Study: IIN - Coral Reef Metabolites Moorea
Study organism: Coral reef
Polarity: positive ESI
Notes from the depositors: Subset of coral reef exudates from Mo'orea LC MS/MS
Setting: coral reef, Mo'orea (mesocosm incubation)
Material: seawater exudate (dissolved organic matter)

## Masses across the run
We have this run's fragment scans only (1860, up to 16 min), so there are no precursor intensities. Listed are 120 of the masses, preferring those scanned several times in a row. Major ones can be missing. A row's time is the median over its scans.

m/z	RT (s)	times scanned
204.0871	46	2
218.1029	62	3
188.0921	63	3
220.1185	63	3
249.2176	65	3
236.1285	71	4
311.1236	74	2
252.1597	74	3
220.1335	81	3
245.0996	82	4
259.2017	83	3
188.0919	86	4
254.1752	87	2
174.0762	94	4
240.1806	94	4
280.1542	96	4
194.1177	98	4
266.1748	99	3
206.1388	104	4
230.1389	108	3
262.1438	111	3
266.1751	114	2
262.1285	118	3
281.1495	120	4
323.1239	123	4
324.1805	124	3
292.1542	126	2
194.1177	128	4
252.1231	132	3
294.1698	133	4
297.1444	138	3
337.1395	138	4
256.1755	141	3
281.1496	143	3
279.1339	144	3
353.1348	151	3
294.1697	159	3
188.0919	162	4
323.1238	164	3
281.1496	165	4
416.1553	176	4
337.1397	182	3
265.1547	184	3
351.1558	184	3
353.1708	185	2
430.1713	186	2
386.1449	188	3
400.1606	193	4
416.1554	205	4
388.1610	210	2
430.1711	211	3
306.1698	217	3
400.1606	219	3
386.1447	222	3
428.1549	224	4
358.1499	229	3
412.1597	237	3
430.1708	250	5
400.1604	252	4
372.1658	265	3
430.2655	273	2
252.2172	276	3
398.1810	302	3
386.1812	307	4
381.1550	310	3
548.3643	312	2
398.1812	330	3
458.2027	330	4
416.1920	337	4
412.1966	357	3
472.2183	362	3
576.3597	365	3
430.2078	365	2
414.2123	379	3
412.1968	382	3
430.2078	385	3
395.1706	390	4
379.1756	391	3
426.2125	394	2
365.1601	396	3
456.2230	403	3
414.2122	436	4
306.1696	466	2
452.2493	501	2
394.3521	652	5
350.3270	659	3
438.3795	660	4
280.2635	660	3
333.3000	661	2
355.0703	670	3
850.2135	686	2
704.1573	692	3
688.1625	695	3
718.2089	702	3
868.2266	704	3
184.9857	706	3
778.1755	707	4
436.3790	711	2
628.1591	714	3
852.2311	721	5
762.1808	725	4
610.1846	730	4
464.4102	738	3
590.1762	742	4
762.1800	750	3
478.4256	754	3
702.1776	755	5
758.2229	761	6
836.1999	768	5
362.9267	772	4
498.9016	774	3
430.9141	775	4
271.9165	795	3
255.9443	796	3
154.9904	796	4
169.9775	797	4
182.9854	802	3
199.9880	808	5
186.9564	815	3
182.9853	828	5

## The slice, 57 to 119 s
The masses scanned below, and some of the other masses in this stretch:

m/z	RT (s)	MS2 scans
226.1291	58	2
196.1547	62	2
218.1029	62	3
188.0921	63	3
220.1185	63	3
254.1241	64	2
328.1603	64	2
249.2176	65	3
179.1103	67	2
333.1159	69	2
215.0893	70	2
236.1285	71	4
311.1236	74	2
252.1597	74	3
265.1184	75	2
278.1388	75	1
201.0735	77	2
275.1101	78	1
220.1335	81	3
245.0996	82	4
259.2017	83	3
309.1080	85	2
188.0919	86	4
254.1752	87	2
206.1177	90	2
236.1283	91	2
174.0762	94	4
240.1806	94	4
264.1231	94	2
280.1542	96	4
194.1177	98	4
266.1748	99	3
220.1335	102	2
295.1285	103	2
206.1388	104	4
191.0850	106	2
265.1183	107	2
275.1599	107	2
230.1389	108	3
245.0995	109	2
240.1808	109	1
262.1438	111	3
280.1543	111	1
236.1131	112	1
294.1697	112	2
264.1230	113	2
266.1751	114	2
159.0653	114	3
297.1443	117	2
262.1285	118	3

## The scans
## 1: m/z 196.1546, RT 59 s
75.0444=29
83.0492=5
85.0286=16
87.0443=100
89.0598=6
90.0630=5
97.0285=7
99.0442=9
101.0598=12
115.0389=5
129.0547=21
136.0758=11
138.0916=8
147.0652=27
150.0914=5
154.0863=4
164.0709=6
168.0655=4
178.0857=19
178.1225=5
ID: Ion C8H22NO4+, likely [M+NH4]+ of C8H18O4; structure open.
Annotated peaks:
- 75.0444: C3H7O2+
- 83.0492: C5H7O+
- 85.0286: C4H5O2+
- 87.0443: C4H7O2+
- 89.0598: C4H9O2+
- 99.0442: C5H7O2+
- 101.0598: C5H9O2+

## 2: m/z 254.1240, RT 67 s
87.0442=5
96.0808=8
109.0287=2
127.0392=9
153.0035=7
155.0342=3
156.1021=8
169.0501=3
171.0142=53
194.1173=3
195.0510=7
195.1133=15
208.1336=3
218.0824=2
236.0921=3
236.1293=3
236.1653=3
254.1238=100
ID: Ion formula probably C9H20NO7+. This scan alone may not settle the call.

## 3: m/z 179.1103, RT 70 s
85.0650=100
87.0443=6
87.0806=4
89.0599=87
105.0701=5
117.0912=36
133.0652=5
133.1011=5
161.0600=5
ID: Formula candidates: C8H19O2S+ 0.87. If right, neutral C8H18O2S, [M+H]+. Under C8H19O2S+: fragment formulas: 117.0912 C6H13O2+, 87.0806 C5H11O+, 87.0443 C4H7O2+, 85.0650 C5H9O+. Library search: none.

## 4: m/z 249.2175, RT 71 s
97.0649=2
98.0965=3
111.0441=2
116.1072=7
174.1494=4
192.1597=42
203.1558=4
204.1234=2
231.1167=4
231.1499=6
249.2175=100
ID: Ion C12H29N2O3+, likely [M+H]+ of C12H28N2O3; structure open.
Annotated peaks:
- 97.0649: C6H9O+
- 98.0965: C6H12N+
- 111.0441: C6H7O2+
- 116.1072: C6H14NO+
- 174.1494: C9H20NO2+ (loss of C3H9NO)
- 192.1597: C9H22NO3+ (loss of C3H7N)
- 249.2175: precursor
Ranked candidates for C12H28N2O3 [M+H]+:
- 3-[3-[3-(3-aminopropoxy)propoxy]propoxy]propan-1-amine, NCCCOCCCOCCCOCCCN 34%
- something else 66%

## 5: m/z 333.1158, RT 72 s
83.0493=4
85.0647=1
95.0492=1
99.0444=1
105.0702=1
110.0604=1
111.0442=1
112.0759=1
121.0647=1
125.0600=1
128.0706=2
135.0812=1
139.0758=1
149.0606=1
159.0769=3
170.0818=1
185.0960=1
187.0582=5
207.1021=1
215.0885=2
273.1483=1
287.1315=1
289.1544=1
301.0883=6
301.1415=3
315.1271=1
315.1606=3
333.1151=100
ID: Ion formula probably C12H22NaO9+.

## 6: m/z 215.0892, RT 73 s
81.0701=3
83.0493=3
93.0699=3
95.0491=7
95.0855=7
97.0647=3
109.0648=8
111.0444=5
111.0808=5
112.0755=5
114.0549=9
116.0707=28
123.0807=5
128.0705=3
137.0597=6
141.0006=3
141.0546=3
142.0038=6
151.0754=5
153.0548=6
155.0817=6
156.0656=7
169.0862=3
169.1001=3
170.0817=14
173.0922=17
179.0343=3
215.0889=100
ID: Ion C8H16NaO5+, likely [M+Na]+ of C8H16O5; structure open.

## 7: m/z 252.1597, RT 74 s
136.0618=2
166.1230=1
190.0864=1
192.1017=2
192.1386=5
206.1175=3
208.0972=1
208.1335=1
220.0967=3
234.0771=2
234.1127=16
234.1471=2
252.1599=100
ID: Ion formula probably C14H22NO3+.

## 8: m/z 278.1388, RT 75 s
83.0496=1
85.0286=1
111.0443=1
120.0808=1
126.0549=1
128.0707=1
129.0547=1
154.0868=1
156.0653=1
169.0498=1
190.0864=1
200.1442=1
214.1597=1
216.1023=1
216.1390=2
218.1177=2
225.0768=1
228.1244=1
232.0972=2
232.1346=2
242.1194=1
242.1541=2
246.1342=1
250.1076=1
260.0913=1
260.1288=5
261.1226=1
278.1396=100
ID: Ion formula probably C15H20NO4+.
Annotated peaks:
- 83.0496: C5H7O+
- 85.0286: C4H5O2+
- 111.0443: C6H7O2+
- 120.0808: C8H10N+
- 126.0549: C6H8NO2+
- 128.0707: C6H10NO2+
- 129.0547: C6H9O3+
- 154.0868: C8H12NO2+
- 156.0653: C7H10NO3+
- 169.0498: C8H9O4+
- 190.0864: C11H12NO2+ (loss of C4H8O2)
- 200.1442: C14H18N+ (loss of CH2O4)
- 216.1023: C13H14NO2+ (loss of C2H6O2)
- 216.1390: C14H18NO+ (loss of CH2O3)
- 218.1177: C13H16NO2+ (loss of C2H4O2)
- 232.0972: C13H14NO3+ (loss of C2H6O)
- 250.1076: C13H16NO4+ (loss of C2H4)
- 260.1288: C15H18NO3+ (loss of H2O)
- 278.1396: precursor

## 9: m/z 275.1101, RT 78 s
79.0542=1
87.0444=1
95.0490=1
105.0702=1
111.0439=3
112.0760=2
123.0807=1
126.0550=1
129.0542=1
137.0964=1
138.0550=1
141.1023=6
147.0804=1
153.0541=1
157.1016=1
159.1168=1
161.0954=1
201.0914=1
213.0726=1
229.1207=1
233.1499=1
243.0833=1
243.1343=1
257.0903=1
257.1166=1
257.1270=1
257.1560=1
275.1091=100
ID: Losses from the precursor: CH4O to 243.0833. Small ions: 159.1168 C12H15+, 157.1016 C12H13+, 141.1023 C7H13N2O+, 138.0550 C7H8NO2+, 137.0964 C9H13O+, 126.0550 C6H8NO2+, 123.0807 C8H11O+, 112.0760 C6H10NO+, 111.0439 C6H7O2+, 105.0702 C8H9+, 95.0490 C6H7O+, 87.0444 C4H7O2+, 79.0542 C6H7+. Formula candidates: C8H15N6O5+ 0.13. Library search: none.

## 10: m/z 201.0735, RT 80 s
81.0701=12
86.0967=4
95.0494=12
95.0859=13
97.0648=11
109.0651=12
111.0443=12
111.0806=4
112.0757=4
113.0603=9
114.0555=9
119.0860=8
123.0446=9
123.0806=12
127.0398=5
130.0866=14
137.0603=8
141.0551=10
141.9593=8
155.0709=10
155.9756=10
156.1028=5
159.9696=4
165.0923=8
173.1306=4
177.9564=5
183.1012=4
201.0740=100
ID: No confident formula. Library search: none.

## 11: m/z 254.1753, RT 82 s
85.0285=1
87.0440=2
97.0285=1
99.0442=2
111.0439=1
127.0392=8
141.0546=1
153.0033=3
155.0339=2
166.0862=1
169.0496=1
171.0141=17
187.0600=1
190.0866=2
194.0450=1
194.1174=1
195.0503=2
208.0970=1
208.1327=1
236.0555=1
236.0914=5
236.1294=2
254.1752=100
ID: Ion formula probably C14H24NO3+. The call may need more than this one scan.

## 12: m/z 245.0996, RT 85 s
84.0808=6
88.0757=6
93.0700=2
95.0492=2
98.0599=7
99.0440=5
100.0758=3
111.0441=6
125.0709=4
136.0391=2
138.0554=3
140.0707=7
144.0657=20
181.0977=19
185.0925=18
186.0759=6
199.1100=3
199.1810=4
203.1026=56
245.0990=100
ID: Small ions: 140.0707 C7H10NO2+, 125.0709 C6H9N2O+, 98.0599 C5H8NO+, 88.0757 C4H10NO+, 84.0808 C5H10N+. No confident formula. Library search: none.

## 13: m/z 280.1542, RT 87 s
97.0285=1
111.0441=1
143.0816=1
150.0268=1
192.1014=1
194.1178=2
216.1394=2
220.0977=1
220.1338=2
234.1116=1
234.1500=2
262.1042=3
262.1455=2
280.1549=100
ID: Composition C15H22NO4+; not identified further.
Annotated peaks:
- 97.0285: C5H5O2+
- 111.0441: C6H7O2+
- 192.1014: C11H14NO2+ (loss of C4H8O2)
- 194.1178: C11H16NO2+ (loss of C4H6O2)
- 216.1394: C14H18NO+ (loss of CH2O2 + H2O)
- 220.0977: C12H14NO3+ (loss of C3H8O)
- 220.1338: C13H18NO2+ (loss of C2H4O2)
- 234.1500: C14H20NO2+ (loss of CH2O2)
- 280.1549: precursor

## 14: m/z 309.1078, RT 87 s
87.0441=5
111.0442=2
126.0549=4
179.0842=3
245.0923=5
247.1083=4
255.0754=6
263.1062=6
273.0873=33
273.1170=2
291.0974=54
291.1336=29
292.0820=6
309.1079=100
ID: Ion C14H17N2O6+, likely [M+H]+ of C14H16N2O6; structure open.
Annotated peaks:
- 87.0441: C4H7O2+
- 111.0442: C6H7O2+
- 126.0549: C6H8NO2+
- 245.0923: C13H13N2O3+ (loss of CH2O2 + H2O)
- 247.1083: C13H15N2O3+ (loss of CH2O3)
- 273.0873: C14H13N2O4+ (loss of 2 H2O)
- 291.0974: C14H15N2O5+ (loss of H2O)
- 292.0820: C14H14NO6+ (loss of NH3)
- 309.1079: precursor

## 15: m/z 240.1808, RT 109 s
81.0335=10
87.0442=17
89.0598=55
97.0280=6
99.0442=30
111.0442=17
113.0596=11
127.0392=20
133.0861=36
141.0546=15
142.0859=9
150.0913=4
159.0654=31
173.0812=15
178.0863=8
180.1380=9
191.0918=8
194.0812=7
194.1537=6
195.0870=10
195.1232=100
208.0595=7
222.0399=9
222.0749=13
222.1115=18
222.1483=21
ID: Ion C10H26NO5+, likely [M+NH4]+ of C10H22O5; structure open. This scan alone may not settle the call.
Annotated peaks:
- 81.0335: C5H5O+
- 87.0442: C4H7O2+
- 89.0598: C4H9O2+
- 97.0280: C5H5O2+
- 99.0442: C5H7O2+
- 111.0442: C6H7O2+
- 113.0596: C6H9O2+
- 195.1232: C8H19O5+ (loss of C2H7N)

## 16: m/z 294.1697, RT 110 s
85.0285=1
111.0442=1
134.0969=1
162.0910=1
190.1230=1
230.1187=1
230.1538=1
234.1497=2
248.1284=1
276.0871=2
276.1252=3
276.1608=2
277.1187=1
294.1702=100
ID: Losses from the precursor: C2H6O to 248.1284, C2H4O2 to 234.1497, CH2O2 + H2O to 230.1538. Small ions: 134.0969 C9H12N+, 111.0442 C6H7O2+, 85.0285 C4H5O2+. No confident formula. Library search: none.

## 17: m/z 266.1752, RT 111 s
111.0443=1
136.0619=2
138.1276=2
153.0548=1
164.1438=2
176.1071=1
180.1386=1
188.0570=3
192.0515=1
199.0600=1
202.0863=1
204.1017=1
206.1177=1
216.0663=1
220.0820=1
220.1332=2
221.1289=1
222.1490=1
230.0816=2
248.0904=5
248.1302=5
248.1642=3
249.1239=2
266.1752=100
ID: Ion formula probably C15H24NO3+. This scan alone may not settle the call.

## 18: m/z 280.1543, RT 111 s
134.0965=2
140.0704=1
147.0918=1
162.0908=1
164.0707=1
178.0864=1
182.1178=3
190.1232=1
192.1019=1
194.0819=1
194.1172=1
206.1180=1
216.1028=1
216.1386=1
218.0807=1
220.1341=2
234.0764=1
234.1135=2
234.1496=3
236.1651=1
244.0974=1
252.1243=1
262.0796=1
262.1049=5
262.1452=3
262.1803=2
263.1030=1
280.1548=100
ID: Ion formula probably C15H22NO4+.
Annotated peaks:
- 134.0965: C9H12N+
- 140.0704: C7H10NO2+
- 162.0908: C10H12NO+
- 164.0707: C9H10NO2+
- 178.0864: C10H12NO2+
- 182.1178: C10H16NO2+ (loss of C5H6O2)
- 190.1232: C12H16NO+ (loss of C3H6O3)
- 192.1019: C11H14NO2+ (loss of C4H8O2)
- 194.0819: C10H12NO3+ (loss of C5H10O)
- 194.1172: C11H16NO2+ (loss of C4H6O2)
- 206.1180: C12H16NO2+ (loss of C3H6O2)
- 216.1028: C13H14NO2+
- 216.1386: C14H18NO+ (loss of CH2O2 + H2O)
- 218.0807: C12H12NO3+
- 220.1341: C13H18NO2+ (loss of C2H4O2)
- 234.1135: C13H16NO3+ (loss of C2H6O)
- 234.1496: C14H20NO2+ (loss of CH2O2)
- 236.1651: C14H22NO2+ (loss of CO2)
- 252.1243: C13H18NO4+ (loss of C2H4)
- 280.1548: precursor

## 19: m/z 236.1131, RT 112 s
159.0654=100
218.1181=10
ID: [M+NH4]+ of C9H14O6, probably triacetin, CC(=O)OCC(COC(C)=O)OC(C)=O.
Annotated peaks:
- 159.0654: C7H11O4+ (loss of C2H7NO2)
Ranked candidates for C9H14O6 [M+NH4]+:
- triacetin, CC(=O)OCC(COC(C)=O)OC(C)=O 82%
- 1,1-diacetyloxypropan-2-yl acetate, CC(=O)OC(C)C(OC(C)=O)OC(C)=O 4%
- something else 14%

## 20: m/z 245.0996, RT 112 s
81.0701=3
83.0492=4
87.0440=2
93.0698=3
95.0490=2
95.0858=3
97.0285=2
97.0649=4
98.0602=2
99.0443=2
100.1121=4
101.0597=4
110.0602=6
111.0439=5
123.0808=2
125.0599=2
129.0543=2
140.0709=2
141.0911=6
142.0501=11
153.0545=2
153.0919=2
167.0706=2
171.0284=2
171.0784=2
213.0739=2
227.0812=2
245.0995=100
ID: Ion C9H18NaO6+, likely [M+Na]+ of C9H18O6; structure open. This scan alone may not settle the call.
Annotated peaks:
- 81.0701: C6H9+
- 83.0492: C5H7O+
- 87.0440: C4H7O2+
- 93.0698: C7H9+
- 95.0490: C6H7O+
- 95.0858: C7H11+
- 97.0285: C5H5O2+
- 97.0649: C6H9O+
- 99.0443: C5H7O2+
- 101.0597: C5H9O2+
- 111.0439: C6H7O2+
- 123.0808: C8H11O+
- 125.0599: C7H9O2+
- 129.0543: C6H9O3+
- 141.0911: C8H13O2+
- 153.0545: C8H9O3+
- 153.0919: C9H13O2+
- 167.0706: C9H11O3+
- 213.0739: C8H14NaO5+ (loss of CH4O)
- 245.0995: precursor

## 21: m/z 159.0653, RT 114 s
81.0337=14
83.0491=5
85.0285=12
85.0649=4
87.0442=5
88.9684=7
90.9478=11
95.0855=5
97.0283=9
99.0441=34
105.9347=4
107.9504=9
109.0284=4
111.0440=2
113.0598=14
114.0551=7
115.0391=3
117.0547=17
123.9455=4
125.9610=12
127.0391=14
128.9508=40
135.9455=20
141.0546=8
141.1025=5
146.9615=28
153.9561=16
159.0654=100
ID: Composition C7H11O4+; not identified further. May be an in-source fragment.

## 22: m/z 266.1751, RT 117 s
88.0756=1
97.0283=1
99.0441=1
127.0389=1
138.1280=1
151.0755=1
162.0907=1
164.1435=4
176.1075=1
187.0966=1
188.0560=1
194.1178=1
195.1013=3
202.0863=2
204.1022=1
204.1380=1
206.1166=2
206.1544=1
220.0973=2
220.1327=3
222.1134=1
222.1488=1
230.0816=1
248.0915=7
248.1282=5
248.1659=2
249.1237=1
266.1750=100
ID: Ion formula probably C15H24NO3+.

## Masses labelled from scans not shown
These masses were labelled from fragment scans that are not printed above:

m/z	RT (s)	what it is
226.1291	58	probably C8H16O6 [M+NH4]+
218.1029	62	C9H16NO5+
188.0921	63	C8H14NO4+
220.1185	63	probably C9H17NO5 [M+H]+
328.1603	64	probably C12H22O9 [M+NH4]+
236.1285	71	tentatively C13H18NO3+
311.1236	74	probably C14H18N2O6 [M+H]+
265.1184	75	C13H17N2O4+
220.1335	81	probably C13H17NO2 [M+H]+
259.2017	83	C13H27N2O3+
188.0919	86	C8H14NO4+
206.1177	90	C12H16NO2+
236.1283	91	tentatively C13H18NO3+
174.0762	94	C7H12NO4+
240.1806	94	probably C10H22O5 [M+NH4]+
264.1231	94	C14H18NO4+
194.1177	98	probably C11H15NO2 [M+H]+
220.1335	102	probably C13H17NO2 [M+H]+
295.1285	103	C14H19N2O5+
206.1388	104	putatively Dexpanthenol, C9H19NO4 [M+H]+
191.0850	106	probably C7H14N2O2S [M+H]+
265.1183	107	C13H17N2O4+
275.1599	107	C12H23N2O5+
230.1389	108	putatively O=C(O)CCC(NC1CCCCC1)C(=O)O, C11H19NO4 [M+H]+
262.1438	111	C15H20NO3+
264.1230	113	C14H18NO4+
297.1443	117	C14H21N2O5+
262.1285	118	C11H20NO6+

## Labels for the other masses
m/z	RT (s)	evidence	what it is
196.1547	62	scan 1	probably C8H18O4 [M+NH4]+
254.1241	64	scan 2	tentatively C9H20NO7+
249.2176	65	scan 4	probably C12H28N2O3 [M+H]+
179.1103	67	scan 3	not assigned
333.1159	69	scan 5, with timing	probably [M+Na]+ of the molecule that gives 328.1603 (C12H22O9)
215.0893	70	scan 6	probably C8H16O5 [M+Na]+
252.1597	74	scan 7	tentatively C14H22NO3+
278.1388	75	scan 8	tentatively C15H20NO4+
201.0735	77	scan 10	not assigned
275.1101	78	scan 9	not assigned
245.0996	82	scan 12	not assigned
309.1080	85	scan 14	probably C14H16N2O6 [M+H]+
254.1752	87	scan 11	tentatively C14H24NO3+
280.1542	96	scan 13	C15H22NO4+
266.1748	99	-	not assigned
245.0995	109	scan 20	probably C9H18O6 [M+Na]+
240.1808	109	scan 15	probably C10H22O5 [M+NH4]+
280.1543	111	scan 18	tentatively C15H22NO4+
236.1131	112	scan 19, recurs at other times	likely triacetin, C9H14O6 [M+NH4]+ (perhaps background, or a peak's tail)
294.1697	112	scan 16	not assigned
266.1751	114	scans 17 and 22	tentatively C15H24NO3+
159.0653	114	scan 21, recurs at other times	probably C7H11O4+ (perhaps background, or a peak's tail)

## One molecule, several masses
- At 64 s, 2 masses probably come from one molecule, C12H22O9: 328.1603 [M+NH4]+ and 333.1159 [M+Na]+.